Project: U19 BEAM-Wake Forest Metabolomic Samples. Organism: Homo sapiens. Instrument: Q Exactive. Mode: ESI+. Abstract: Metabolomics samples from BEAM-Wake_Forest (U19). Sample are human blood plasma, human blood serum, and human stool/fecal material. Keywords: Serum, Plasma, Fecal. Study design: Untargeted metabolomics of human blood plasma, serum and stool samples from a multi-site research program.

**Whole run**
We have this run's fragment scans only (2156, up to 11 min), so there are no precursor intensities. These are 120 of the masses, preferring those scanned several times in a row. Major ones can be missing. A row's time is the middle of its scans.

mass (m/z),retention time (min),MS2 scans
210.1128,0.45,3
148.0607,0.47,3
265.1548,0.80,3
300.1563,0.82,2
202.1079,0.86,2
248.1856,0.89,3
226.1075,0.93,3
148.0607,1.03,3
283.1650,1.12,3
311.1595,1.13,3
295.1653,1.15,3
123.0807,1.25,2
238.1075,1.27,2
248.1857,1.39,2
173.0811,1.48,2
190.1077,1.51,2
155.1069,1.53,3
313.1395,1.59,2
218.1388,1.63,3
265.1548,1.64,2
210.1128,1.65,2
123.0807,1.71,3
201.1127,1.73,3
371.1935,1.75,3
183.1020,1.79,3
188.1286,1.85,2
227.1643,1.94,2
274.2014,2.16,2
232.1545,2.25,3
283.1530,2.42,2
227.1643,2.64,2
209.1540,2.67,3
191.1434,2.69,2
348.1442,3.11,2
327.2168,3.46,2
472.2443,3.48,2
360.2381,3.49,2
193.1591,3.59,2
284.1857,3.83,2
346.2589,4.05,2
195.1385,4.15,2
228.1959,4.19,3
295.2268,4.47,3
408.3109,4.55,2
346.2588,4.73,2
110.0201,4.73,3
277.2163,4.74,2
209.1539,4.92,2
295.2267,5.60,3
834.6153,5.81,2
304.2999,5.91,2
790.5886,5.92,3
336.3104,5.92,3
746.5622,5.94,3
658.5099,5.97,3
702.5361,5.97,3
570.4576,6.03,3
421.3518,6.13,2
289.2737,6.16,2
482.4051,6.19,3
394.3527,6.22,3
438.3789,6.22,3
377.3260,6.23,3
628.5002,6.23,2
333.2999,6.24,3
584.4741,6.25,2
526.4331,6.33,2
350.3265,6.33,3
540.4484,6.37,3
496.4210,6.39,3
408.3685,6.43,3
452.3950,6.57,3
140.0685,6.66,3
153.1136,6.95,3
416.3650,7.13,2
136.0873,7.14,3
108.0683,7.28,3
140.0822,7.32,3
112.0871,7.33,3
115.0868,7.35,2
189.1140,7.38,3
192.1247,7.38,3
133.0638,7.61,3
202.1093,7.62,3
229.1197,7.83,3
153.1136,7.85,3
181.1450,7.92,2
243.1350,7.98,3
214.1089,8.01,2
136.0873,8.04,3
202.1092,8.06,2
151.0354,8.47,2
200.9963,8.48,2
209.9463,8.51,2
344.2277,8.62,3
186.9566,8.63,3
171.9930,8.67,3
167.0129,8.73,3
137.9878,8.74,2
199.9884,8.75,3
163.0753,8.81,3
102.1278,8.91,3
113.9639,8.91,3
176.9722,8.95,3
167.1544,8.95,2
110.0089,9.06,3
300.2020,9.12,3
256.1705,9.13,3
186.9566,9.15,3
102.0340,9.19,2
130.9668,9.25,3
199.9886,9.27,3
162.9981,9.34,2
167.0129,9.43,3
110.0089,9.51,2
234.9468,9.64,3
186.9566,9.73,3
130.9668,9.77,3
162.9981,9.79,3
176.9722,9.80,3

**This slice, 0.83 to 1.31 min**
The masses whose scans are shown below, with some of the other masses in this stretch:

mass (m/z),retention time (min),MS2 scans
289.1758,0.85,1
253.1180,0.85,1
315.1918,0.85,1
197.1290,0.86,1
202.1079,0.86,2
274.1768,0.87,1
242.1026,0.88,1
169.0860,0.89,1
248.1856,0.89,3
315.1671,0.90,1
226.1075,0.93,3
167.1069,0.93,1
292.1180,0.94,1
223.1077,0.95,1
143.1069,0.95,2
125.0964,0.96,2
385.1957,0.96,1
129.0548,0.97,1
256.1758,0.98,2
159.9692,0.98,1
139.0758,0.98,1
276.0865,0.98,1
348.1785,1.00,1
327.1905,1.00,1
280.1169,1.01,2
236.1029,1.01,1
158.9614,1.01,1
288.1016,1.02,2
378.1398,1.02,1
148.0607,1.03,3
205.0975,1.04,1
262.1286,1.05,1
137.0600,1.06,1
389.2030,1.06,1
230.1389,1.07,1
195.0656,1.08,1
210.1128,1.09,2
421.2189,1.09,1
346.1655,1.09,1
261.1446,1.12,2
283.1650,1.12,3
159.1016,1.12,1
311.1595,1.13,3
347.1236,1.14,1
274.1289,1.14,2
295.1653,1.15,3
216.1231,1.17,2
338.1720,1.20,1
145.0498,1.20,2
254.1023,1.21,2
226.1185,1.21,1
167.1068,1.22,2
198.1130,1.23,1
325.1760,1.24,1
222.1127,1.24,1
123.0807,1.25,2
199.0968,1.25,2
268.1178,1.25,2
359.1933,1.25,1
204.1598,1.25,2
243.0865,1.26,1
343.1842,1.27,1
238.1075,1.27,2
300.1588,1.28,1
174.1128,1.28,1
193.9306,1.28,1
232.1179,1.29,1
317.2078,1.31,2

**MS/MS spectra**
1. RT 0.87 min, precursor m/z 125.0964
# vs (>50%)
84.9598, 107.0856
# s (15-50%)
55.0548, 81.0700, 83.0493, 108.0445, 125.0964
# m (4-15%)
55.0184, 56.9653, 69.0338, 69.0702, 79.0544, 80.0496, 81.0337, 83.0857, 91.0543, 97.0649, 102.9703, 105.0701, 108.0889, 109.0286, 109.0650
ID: Ion C8H13O+, likely [M+H]+ of C8H12O; structure open.
Annotated peaks:
  55.0184 = C3H3O+ (loss of C5H10)
  55.0548 = C4H7+ (loss of C4H6O)
  69.0338 = C4H5O+ (loss of C4H8)
  69.0702 = C5H9+ (loss of C3H4O)
  79.0544 = C6H7+ (loss of C2H6O)
  81.0337 = C5H5O+ (loss of C3H8)
  81.0700 = C6H9+ (loss of C2H4O)
  83.0493 = C5H7O+ (loss of C3H6)
  83.0857 = C6H11+ (loss of C2H2O)
  91.0543 = C7H7+
  97.0649 = C6H9O+ (loss of C2H4)
  107.0856 = C8H11+ (loss of H2O)
  109.0650 = C7H9O+ (loss of CH4)
  125.0964 = C8H13O+ precursor

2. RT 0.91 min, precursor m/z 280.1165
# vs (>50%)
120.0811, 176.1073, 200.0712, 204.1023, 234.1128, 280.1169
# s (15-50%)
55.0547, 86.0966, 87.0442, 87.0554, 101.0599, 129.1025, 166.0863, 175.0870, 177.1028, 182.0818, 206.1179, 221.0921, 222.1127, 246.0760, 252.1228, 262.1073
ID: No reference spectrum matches. No confident formula. Mass differences fit H2O to 262.1073, CO to 252.1228. Fragments with one fitting formula: 129.1025 C6H13N2O+, 120.0811 C8H10N+, 101.0599 C5H9O2+, 87.0554 C3H7N2O+, 87.0442 C4H7O2+, 86.0966 C5H12N+, 55.0547 C4H7+. Possible markers: 120.0811 (phenylalanine immonium), 86.0966 (leucine or isoleucine immonium).

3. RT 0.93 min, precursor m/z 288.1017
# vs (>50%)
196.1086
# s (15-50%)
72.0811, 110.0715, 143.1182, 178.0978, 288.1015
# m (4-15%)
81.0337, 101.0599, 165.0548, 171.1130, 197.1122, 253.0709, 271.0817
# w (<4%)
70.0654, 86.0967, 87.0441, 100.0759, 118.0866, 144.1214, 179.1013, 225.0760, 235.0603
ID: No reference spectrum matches. Candidate ion formulas, none certain: C11H18N3O4S+ 0.19. Fragments with one fitting formula: 171.1130 C8H15N2O2+, 143.1182 C7H15N2O+, 110.0715 C5H8N3+, 101.0599 C5H9O2+, 81.0337 C5H5O+, 72.0811 C4H10N+. Possible markers: 110.0715 (histidine immonium).

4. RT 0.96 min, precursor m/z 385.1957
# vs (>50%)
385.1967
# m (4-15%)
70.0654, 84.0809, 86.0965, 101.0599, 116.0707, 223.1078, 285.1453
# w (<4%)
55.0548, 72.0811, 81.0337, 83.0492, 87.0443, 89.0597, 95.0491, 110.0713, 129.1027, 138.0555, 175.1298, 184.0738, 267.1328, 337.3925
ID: Ion formula probably C16H30N2NaO7+. Another ion of the same compound would help confirm this.
Annotated peaks:
  55.0548 = C4H7+
  70.0654 = C4H8N+
  72.0811 = C4H10N+
  81.0337 = C5H5O+
  83.0492 = C5H7O+
  84.0809 = C5H10N+
  86.0965 = C5H12N+
  87.0443 = C4H7O2+
  89.0597 = C4H9O2+
  95.0491 = C6H7O+
  101.0599 = C5H9O2+
  116.0707 = C5H10NO2+
  129.1027 = C6H13N2O+
  138.0555 = C7H8NO2+
  267.1328 = C11H20N2NaO4+
  285.1453 = C13H21N2O5+
  385.1967 = C16H30N2NaO7+ precursor

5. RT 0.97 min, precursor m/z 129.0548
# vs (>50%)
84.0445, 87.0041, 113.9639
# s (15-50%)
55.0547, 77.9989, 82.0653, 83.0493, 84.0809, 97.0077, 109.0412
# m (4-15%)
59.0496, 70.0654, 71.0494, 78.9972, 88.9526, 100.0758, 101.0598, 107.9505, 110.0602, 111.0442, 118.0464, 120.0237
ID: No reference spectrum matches. No confident formula. Mass differences fit H2O to 111.0442, CO to 101.0598, CH2O2 to 83.0493, C2H2O3 to 55.0547. Fragments with one fitting formula: 111.0442 C6H7O2+, 101.0598 C5H9O2+, 84.0445 C4H6NO+, 83.0493 C5H7O+, 71.0494 C4H7O+, 59.0496 C3H7O+, 55.0547 C4H7+. Possible markers: 84.0445 (glutamate or glutamine fragment).

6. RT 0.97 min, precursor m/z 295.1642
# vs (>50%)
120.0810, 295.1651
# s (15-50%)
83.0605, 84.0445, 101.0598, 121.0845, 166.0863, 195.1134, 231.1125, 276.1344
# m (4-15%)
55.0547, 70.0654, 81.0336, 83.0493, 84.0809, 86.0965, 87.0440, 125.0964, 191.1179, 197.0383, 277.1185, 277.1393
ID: Ion formula probably C15H23N2O4+. This scan alone may not settle the call.
Annotated peaks:
  55.0547 = C4H7+
  70.0654 = C4H8N+
  81.0336 = C5H5O+
  83.0493 = C5H7O+
  83.0605 = C4H7N2+
  84.0445 = C4H6NO+
  84.0809 = C5H10N+
  86.0965 = C5H12N+
  87.0440 = C4H7O2+
  101.0598 = C5H9O2+
  120.0810 = C8H10N+
  125.0964 = C8H13O+
  166.0863 = C9H12NO2+
  191.1179 = C11H15N2O+
  195.1134 = C10H15N2O2+
  231.1125 = C13H15N2O2+
  295.1651 = C15H23N2O4+ precursor

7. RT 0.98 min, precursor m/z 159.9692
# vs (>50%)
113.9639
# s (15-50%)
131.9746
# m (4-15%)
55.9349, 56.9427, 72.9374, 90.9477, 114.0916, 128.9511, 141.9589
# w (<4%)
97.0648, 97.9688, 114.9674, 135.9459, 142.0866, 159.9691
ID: Reads as inorganic or metal-containing ion.

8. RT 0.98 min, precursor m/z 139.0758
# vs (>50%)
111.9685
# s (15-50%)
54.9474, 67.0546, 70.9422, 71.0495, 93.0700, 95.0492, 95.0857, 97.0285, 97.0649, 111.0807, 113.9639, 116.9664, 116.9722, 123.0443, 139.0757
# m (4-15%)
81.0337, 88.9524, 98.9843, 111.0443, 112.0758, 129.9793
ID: Ion formula probably C8H11O2+. This scan alone may not settle the call.

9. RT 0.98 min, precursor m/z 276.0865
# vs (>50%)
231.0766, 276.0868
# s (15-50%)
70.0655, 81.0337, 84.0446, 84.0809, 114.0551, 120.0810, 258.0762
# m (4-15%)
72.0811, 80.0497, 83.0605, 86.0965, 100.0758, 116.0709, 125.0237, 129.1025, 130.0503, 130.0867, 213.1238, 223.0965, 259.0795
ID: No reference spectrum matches. No confident formula. Mass differences fit H2O to 258.0762. Fragments with one fitting formula: 130.0867 C6H12NO2+, 130.0503 C5H8NO3+, 129.1025 C6H13N2O+, 125.0237 C6H5O3+, 120.0810 C8H10N+, 116.0709 C5H10NO2+, 114.0551 C5H8NO2+, 84.0446 C4H6NO+, 83.0605 C4H7N2+, 81.0337 C5H5O+, 80.0497 C5H6N+, 72.0811 C4H10N+, 70.0655 C4H8N+. Possible markers: 120.0810 (phenylalanine immonium), 84.0446 (glutamate or glutamine fragment), 70.0655 (proline immonium).

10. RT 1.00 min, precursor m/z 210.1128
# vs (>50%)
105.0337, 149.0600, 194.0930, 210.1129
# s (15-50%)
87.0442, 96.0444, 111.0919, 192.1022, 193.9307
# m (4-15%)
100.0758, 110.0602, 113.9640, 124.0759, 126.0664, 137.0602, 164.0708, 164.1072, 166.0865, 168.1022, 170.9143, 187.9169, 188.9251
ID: Composition C11H16NO3+; not identified further.
Annotated peaks:
  87.0442 = C4H7O2+
  96.0444 = C5H6NO+
  100.0758 = C5H10NO+
  105.0337 = C7H5O+
  110.0602 = C6H8NO+
  124.0759 = C7H10NO+ (loss of C4H6O2)
  137.0602 = C8H9O2+ (loss of C3H7NO)
  149.0600 = C9H9O2+ (loss of C2H7NO)
  164.0708 = C9H10NO2+ (loss of C2H6O)
  164.1072 = C10H14NO+ (loss of CH2O2)
  166.0865 = C9H12NO2+ (loss of C2H4O)
  168.1022 = C9H14NO2+ (loss of C2H2O)
  192.1022 = C11H14NO2+ (loss of H2O)
  210.1129 = C11H16NO3+ precursor

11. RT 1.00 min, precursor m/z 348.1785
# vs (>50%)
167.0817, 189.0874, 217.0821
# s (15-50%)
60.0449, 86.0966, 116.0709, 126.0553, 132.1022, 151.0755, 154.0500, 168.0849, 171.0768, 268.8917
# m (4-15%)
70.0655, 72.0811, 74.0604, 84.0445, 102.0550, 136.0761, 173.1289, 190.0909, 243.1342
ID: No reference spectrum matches. No confident formula. Fragments with one fitting formula: 173.1289 C8H17N2O2+, 171.0768 C7H11N2O3+, 167.0817 C8H11N2O2+, 154.0500 C7H8NO3+, 136.0761 C8H10NO+, 132.1022 C6H14NO2+, 126.0553 C6H8NO2+, 116.0709 C5H10NO2+, 102.0550 C4H8NO2+, 86.0966 C5H12N+, 84.0445 C4H6NO+, 74.0604 C3H8NO+, 72.0811 C4H10N+, 70.0655 C4H8N+, 60.0449 C2H6NO+. Possible markers: 86.0966 (leucine or isoleucine immonium).

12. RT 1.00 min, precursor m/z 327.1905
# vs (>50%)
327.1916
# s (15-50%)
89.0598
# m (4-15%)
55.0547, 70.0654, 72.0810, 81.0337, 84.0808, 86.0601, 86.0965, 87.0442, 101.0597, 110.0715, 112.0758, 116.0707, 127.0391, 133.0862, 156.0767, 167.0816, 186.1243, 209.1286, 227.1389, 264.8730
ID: Ion C16H27N2O5+, likely [M+H]+ of C16H26N2O5; structure open. This scan alone may not settle the call.
Annotated peaks:
  55.0547 = C4H7+
  70.0654 = C4H8N+
  72.0810 = C4H10N+
  81.0337 = C5H5O+
  84.0808 = C5H10N+
  86.0601 = C4H8NO+
  86.0965 = C5H12N+
  87.0442 = C4H7O2+
  89.0598 = C4H9O2+
  101.0597 = C5H9O2+
  112.0758 = C6H10NO+
  116.0707 = C5H10NO2+
  127.0391 = C6H7O3+
  133.0862 = C6H13O3+
  167.0816 = C8H11N2O2+
  209.1286 = C11H17N2O2+
  227.1389 = C11H19N2O3+
  327.1916 = C16H27N2O5+ precursor
Structure candidates for C16H26N2O5 [M+H]+, most likely first:
  CC(C)(C)OC(=O)N1CCCC(C(=O)N2CCCC2C(=O)O)C1, p=31%
  not listed, p=69%

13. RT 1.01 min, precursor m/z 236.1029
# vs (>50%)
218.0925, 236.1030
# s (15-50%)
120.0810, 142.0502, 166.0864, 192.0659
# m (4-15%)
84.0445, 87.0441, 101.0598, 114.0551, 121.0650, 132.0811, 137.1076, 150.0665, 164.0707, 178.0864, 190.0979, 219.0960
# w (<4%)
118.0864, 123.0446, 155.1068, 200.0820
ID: Ion C11H14N3O3+, likely [M+H]+ of C11H13N3O3; structure open.
Annotated peaks:
  84.0445 = C4H6NO+
  87.0441 = C4H7O2+
  101.0598 = C5H9O2+
  114.0551 = C5H8NO2+
  120.0810 = C8H10N+
  121.0650 = C8H9O+
  132.0811 = C9H10N+
  137.1076 = C8H13N2+ (loss of C3HNO3)
  142.0502 = C6H8NO3+ (loss of C5H6N2)
  150.0665 = C7H8N3O+ (loss of C4H6O2)
  164.0707 = C9H10NO2+ (loss of C2H4N2O)
  166.0864 = C9H12NO2+ (loss of C2H2N2O)
  178.0864 = C10H12NO2+ (loss of CH2N2O)
  190.0979 = C10H12N3O+ (loss of CH2O2)
  192.0659 = C10H10NO3+ (loss of CH4N2)
  200.0820 = C11H10N3O+ (loss of 2 H2O)
  218.0925 = C11H12N3O2+ (loss of H2O)
  236.1030 = C11H14N3O3+ precursor
Structure candidates for C11H13N3O3 [M+H]+, most likely first:
  4-[(2-oxo-1,3-dihydrobenzimidazol-5-yl)amino]butanoic acid, O=C(O)CCCNc1ccc2[nH]c(=O)[nH]c2c1, p=17%
  not listed, p=83%

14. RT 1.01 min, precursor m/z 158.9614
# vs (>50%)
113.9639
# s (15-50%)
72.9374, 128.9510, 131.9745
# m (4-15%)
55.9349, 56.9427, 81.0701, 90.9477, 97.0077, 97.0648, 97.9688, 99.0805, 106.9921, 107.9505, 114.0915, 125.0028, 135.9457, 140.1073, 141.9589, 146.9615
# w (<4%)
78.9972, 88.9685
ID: Reads as salt cluster ion.

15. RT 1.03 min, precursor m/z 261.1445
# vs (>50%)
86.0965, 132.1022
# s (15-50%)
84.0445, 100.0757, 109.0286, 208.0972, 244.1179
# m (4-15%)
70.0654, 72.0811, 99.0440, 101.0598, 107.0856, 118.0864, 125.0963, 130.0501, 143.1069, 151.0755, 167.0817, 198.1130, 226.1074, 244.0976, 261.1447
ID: Tentatively gamma-Glutamylleucine, CC(C)CC(NC(=O)CCC(N)C(=O)O)C(=O)O or a related isomer (C11H20N2O5, [M+H]+).
Annotated peaks:
  70.0654 = C4H8N+
  72.0811 = C4H10N+
  84.0445 = C4H6NO+
  86.0965 = C5H12N+
  99.0440 = C5H7O2+
  100.0757 = C5H10NO+
  101.0598 = C5H9O2+
  107.0856 = C8H11+
  109.0286 = C6H5O2+
  118.0864 = C5H12NO2+
  125.0963 = C8H13O+
  130.0501 = C5H8NO3+
  132.1022 = C6H14NO2+
  143.1069 = C8H15O2+
  151.0755 = C9H11O2+
  167.0817 = C8H11N2O2+
  198.1130 = C10H16NO3+ (loss of CH5NO2)
  208.0972 = C11H14NO3+ (loss of 2 H2O + NH3)
  226.1074 = C11H16NO4+ (loss of H2O + NH3)
  244.1179 = C11H18NO5+ (loss of NH3)
  261.1447 = C11H21N2O5+ precursor
Structure candidates for C11H20N2O5 [M+H]+, most likely first:
  gamma-Glutamylleucine, CC(C)CC(NC(=O)CCC(N)C(=O)O)C(=O)O, p=25%
  gamma-Glu-Ile, CCC(C)C(NC(=O)CCC(N)C(=O)O)C(=O)O, p=7%
  not listed, p=68%

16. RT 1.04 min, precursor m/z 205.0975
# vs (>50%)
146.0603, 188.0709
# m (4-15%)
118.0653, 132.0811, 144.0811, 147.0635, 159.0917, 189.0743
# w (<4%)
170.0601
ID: C11H12N2O2, seen as [M+H]+. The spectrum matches Tryptophan, NC(Cc1c[nH]c2ccccc12)C(=O)O (MSI level 2). The isomer O=C(O)CNCc1c[nH]c2ccccc12 fits about as well.
Annotated peaks:
  118.0653 = C8H8N+ (loss of C3H5NO2)
  132.0811 = C9H10N+ (loss of C2H3NO2)
  144.0811 = C10H10N+ (loss of CH3NO2)
  146.0603 = C9H8NO+ (loss of C2H5NO)
  159.0917 = C10H11N2+ (loss of CH2O2)
  170.0601 = C11H8NO+ (loss of H2O + NH3)
  188.0709 = C11H10NO2+ (loss of NH3)

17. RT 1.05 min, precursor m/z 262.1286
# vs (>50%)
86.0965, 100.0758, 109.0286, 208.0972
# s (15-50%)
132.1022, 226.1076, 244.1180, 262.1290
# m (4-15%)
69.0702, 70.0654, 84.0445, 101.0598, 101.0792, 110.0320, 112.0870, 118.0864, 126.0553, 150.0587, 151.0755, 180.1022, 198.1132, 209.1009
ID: Ion C11H20NO6+, likely [M+H]+ of C11H19NO6; structure open.
Annotated peaks:
  69.0702 = C5H9+
  70.0654 = C4H8N+
  84.0445 = C4H6NO+
  86.0965 = C5H12N+
  100.0758 = C5H10NO+
  101.0598 = C5H9O2+
  109.0286 = C6H5O2+
  118.0864 = C5H12NO2+
  126.0553 = C6H8NO2+
  132.1022 = C6H14NO2+
  151.0755 = C9H11O2+
  180.1022 = C10H14NO2+
  198.1132 = C10H16NO3+ (loss of CH2O2 + H2O)
  208.0972 = C11H14NO3+ (loss of 3 H2O)
  226.1076 = C11H16NO4+ (loss of 2 H2O)
  244.1180 = C11H18NO5+ (loss of H2O)
  262.1290 = C11H20NO6+ precursor
Structure candidates for C11H19NO6 [M+H]+, most likely first:
  CC(O)(CC(=O)O)CC(=O)NCCCCC(=O)O (in silico), p=14%
  not listed, p=86%

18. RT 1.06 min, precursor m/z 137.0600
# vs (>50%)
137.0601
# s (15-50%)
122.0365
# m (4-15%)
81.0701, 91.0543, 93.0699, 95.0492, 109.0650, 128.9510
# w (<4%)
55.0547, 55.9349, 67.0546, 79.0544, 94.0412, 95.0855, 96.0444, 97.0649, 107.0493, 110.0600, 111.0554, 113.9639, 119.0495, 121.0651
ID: Composition C8H9O2+; not identified further.
Annotated peaks:
  55.0547 = C4H7+ (loss of C4H2O2)
  67.0546 = C5H7+ (loss of C3H2O2)
  79.0544 = C6H7+ (loss of C2H2O2)
  81.0701 = C6H9+ (loss of C2O2)
  91.0543 = C7H7+ (loss of CH2O2)
  93.0699 = C7H9+ (loss of CO2)
  94.0412 = C6H6O+•
  95.0492 = C6H7O+ (loss of C2H2O)
  107.0493 = C7H7O+ (loss of CH2O)
  109.0650 = C7H9O+ (loss of CO)
  119.0495 = C8H7O+ (loss of H2O)
  122.0365 = C7H6O2+•
  137.0601 = C8H9O2+ precursor

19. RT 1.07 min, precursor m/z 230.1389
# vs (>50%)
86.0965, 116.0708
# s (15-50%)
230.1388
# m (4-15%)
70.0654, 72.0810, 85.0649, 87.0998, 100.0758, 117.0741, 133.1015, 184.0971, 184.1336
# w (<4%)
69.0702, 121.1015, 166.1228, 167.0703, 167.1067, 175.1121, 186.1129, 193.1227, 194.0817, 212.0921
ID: Composition C11H20NO4+; not identified further.
Annotated peaks:
  70.0654 = C4H8N+
  72.0810 = C4H10N+
  85.0649 = C5H9O+
  86.0965 = C5H12N+
  100.0758 = C5H10NO+
  116.0708 = C5H10NO2+
  133.1015 = C10H13+
  184.0971 = C9H14NO3+ (loss of C2H6O)
  184.1336 = C10H18NO2+ (loss of CH2O2)
  230.1388 = C11H20NO4+ precursor

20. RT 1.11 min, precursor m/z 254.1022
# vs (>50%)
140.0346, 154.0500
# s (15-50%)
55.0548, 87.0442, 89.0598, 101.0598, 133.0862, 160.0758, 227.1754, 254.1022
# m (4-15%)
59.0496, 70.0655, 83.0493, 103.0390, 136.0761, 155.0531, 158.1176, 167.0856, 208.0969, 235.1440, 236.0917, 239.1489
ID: Composition C12H16NO5+; not identified further.
Annotated peaks:
  55.0548 = C4H7+
  59.0496 = C3H7O+
  70.0655 = C4H8N+
  83.0493 = C5H7O+
  87.0442 = C4H7O2+
  89.0598 = C4H9O2+
  101.0598 = C5H9O2+
  103.0390 = C4H7O3+
  133.0862 = C6H13O3+
  136.0761 = C8H10NO+
  140.0346 = C6H6NO3+
  154.0500 = C7H8NO3+
  160.0758 = C10H10NO+ (loss of C2H6O4)
  208.0969 = C11H14NO3+ (loss of CH2O2)
  236.0917 = C12H14NO4+ (loss of H2O)
  254.1022 = C12H16NO5+ precursor

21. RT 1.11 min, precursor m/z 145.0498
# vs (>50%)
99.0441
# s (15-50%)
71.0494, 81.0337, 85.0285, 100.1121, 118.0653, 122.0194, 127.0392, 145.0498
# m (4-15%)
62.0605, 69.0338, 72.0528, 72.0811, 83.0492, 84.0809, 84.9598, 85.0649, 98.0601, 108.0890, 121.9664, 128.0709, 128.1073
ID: Composition C6H9O4+; not identified further.
Annotated peaks:
  69.0338 = C4H5O+ (loss of C2H4O3)
  71.0494 = C4H7O+ (loss of C2H2O3)
  81.0337 = C5H5O+ (loss of CH2O2 + H2O)
  83.0492 = C5H7O+ (loss of CH2O3)
  85.0285 = C4H5O2+ (loss of C2H4O2)
  99.0441 = C5H7O2+ (loss of CH2O2)
  127.0392 = C6H7O3+ (loss of H2O)
  145.0498 = C6H9O4+ precursor

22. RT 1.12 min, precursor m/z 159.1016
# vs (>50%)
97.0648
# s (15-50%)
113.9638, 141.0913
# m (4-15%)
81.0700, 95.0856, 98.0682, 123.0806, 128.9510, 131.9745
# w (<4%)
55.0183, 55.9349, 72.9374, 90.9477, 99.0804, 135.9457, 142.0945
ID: Ion C8H15O3+, likely [M+H]+ of C8H14O3; structure open.
Annotated peaks:
  81.0700 = C6H9+ (loss of C2H6O3)
  95.0856 = C7H11+ (loss of CH2O2 + H2O)
  97.0648 = C6H9O+ (loss of C2H6O2)
  123.0806 = C8H11O+ (loss of 2 H2O)
  141.0913 = C8H13O2+ (loss of H2O)

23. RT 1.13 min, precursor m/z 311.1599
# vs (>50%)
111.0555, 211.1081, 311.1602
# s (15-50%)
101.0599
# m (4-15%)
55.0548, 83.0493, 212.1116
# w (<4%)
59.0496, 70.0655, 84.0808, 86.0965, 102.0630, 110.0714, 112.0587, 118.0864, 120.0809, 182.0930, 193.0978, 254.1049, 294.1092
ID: Ion formula probably C15H23N2O5+. Another ion of the same compound would help confirm this.
Annotated peaks:
  55.0548 = C4H7+
  70.0655 = C4H8N+
  83.0493 = C5H7O+
  101.0599 = C5H9O2+
  111.0555 = C5H7N2O+
  193.0978 = C10H13N2O2+
  211.1081 = C10H15N2O3+
  311.1602 = C15H23N2O5+ precursor

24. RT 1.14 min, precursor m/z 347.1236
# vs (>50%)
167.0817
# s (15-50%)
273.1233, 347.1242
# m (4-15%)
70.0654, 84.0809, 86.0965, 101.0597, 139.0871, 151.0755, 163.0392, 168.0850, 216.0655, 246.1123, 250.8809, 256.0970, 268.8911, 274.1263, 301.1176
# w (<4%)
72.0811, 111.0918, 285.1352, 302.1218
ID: Ion C17H19N2O6+, likely [M+H]+ of C17H18N2O6; structure open.
Annotated peaks:
  70.0654 = C4H8N+
  84.0809 = C5H10N+
  86.0965 = C5H12N+
  101.0597 = C5H9O2+
  139.0871 = C7H11N2O+
  151.0755 = C9H11O2+
  163.0392 = C9H7O3+
  167.0817 = C8H11N2O2+
  216.0655 = C12H10NO3+
  246.1123 = C14H16NO3+
  256.0970 = C15H14NO3+ (loss of C2H5NO3)
  273.1233 = C15H17N2O3+ (loss of C2H2O3)
  347.1242 = C17H19N2O6+ precursor

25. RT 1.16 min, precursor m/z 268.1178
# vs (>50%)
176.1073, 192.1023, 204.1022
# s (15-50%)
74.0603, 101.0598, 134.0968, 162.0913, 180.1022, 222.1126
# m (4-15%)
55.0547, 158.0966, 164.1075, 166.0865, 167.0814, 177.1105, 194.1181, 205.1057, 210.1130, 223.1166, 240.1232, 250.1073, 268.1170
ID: Composition C13H18NO5+; not identified further.
Annotated peaks:
  55.0547 = C4H7+
  74.0603 = C3H8NO+
  101.0598 = C5H9O2+
  134.0968 = C9H12N+
  158.0966 = C11H12N+
  162.0913 = C10H12NO+
  164.1075 = C10H14NO+
  166.0865 = C9H12NO2+
  176.1073 = C11H14NO+ (loss of C2H4O4)
  180.1022 = C10H14NO2+ (loss of C3H4O3)
  192.1023 = C11H14NO2+ (loss of C2H4O3)
  194.1181 = C11H16NO2+ (loss of C2H2O3)
  204.1022 = C12H14NO2+ (loss of CH2O2 + H2O)
  210.1130 = C11H16NO3+ (loss of C2H2O2)
  222.1126 = C12H16NO3+ (loss of CH2O2)
  240.1232 = C12H18NO4+ (loss of CO)
  250.1073 = C13H16NO4+ (loss of H2O)
  268.1170 = C13H18NO5+ precursor

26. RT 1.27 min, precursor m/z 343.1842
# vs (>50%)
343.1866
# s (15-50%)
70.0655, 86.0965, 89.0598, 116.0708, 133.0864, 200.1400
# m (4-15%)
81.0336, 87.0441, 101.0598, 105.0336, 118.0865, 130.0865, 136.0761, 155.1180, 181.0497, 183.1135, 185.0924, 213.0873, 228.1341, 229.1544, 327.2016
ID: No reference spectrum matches. No confident formula. Fragments with one fitting formula: 155.1180 C8H15N2O+, 136.0761 C8H10NO+, 133.0864 C6H13O3+, 130.0865 C6H12NO2+, 118.0865 C5H12NO2+, 116.0708 C5H10NO2+, 101.0598 C5H9O2+, 89.0598 C4H9O2+, 87.0441 C4H7O2+, 86.0965 C5H12N+, 81.0336 C5H5O+, 70.0655 C4H8N+. Possible markers: 136.0761 (tyrosine immonium), 133.0864 (polyethylene glycol unit), 89.0598 (polyethylene glycol unit).

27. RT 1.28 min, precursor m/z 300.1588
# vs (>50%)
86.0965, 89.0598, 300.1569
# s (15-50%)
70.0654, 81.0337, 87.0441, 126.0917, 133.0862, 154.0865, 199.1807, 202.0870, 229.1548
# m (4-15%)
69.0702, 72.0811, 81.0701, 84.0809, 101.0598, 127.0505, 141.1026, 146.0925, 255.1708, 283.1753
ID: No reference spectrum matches. No confident formula. Fragments with one fitting formula: 154.0865 C8H12NO2+, 141.1026 C7H13N2O+, 133.0862 C6H13O3+, 126.0917 C7H12NO+, 101.0598 C5H9O2+, 89.0598 C4H9O2+, 87.0441 C4H7O2+, 86.0965 C5H12N+, 84.0809 C5H10N+, 81.0701 C6H9+, 81.0337 C5H5O+, 72.0811 C4H10N+, 70.0654 C4H8N+, 69.0702 C5H9+. Possible markers: 133.0862 (polyethylene glycol unit), 89.0598 (polyethylene glycol unit), 86.0965 (leucine or isoleucine immonium).

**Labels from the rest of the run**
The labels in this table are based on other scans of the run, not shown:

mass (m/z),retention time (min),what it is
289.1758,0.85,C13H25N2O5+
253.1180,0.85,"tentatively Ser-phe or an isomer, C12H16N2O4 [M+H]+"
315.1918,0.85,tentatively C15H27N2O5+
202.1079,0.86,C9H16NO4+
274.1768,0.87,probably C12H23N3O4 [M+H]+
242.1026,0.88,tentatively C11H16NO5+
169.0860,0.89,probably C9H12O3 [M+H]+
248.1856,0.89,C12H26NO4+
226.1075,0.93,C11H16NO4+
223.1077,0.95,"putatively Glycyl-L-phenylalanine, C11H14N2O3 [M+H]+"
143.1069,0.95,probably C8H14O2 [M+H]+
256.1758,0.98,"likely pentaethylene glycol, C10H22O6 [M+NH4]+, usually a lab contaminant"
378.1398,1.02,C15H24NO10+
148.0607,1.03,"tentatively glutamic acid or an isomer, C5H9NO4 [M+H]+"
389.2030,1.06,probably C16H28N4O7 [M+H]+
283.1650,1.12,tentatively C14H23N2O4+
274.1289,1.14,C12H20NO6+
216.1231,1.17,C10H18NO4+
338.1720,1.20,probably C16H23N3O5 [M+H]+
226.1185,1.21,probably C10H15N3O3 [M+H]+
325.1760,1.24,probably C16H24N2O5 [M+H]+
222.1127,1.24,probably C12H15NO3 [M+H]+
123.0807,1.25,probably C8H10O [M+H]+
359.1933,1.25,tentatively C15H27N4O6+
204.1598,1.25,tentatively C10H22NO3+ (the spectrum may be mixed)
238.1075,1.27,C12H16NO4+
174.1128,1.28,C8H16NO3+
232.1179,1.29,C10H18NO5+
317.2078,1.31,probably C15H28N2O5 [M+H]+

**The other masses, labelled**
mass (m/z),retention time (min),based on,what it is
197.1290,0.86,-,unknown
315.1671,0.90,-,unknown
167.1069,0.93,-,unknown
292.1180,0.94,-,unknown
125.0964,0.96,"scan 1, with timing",probably [M+H-H2O]+ of the molecule that gives 143.1069 (C8H14O2)
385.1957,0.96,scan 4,tentatively C16H30N2NaO7+
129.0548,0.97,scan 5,unknown
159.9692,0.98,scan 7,probably an inorganic or metal-containing ion
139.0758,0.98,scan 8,tentatively C8H11O2+
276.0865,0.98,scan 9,unknown
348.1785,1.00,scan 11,unknown
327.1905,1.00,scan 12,probably C16H26N2O5 [M+H]+
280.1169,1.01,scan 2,unknown
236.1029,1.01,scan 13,probably C11H13N3O3 [M+H]+
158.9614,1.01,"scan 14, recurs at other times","probably a salt cluster ion (perhaps background, or a peak's tail)"
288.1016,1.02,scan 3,unknown
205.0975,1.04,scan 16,"putatively Tryptophan or an isomer, C11H12N2O2 [M+H]+"
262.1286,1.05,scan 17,probably C11H19NO6 [M+H]+
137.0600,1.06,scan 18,C8H9O2+
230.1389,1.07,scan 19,C11H20NO4+
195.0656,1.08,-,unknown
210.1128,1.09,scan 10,C11H16NO3+
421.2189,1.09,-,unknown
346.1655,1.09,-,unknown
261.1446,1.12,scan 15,"tentatively gamma-Glutamylleucine or an isomer, C11H20N2O5 [M+H]+"
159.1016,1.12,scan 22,probably C8H14O3 [M+H]+
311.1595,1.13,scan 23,tentatively C15H23N2O5+
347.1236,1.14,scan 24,probably C17H18N2O6 [M+H]+
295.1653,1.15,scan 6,tentatively C15H23N2O4+
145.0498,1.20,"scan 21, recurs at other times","C6H9O4+ (perhaps background, or a peak's tail)"
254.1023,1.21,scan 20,C12H16NO5+
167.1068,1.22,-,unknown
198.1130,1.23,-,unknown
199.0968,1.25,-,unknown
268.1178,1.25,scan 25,C13H18NO5+
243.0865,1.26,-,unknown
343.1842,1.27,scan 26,unknown
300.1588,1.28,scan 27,unknown
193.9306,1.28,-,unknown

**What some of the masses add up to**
- At 0.95 min, 2 masses probably come from one molecule, C8H14O2: 143.1069 [M+H]+ and 125.0964 [M+H-H2O]+.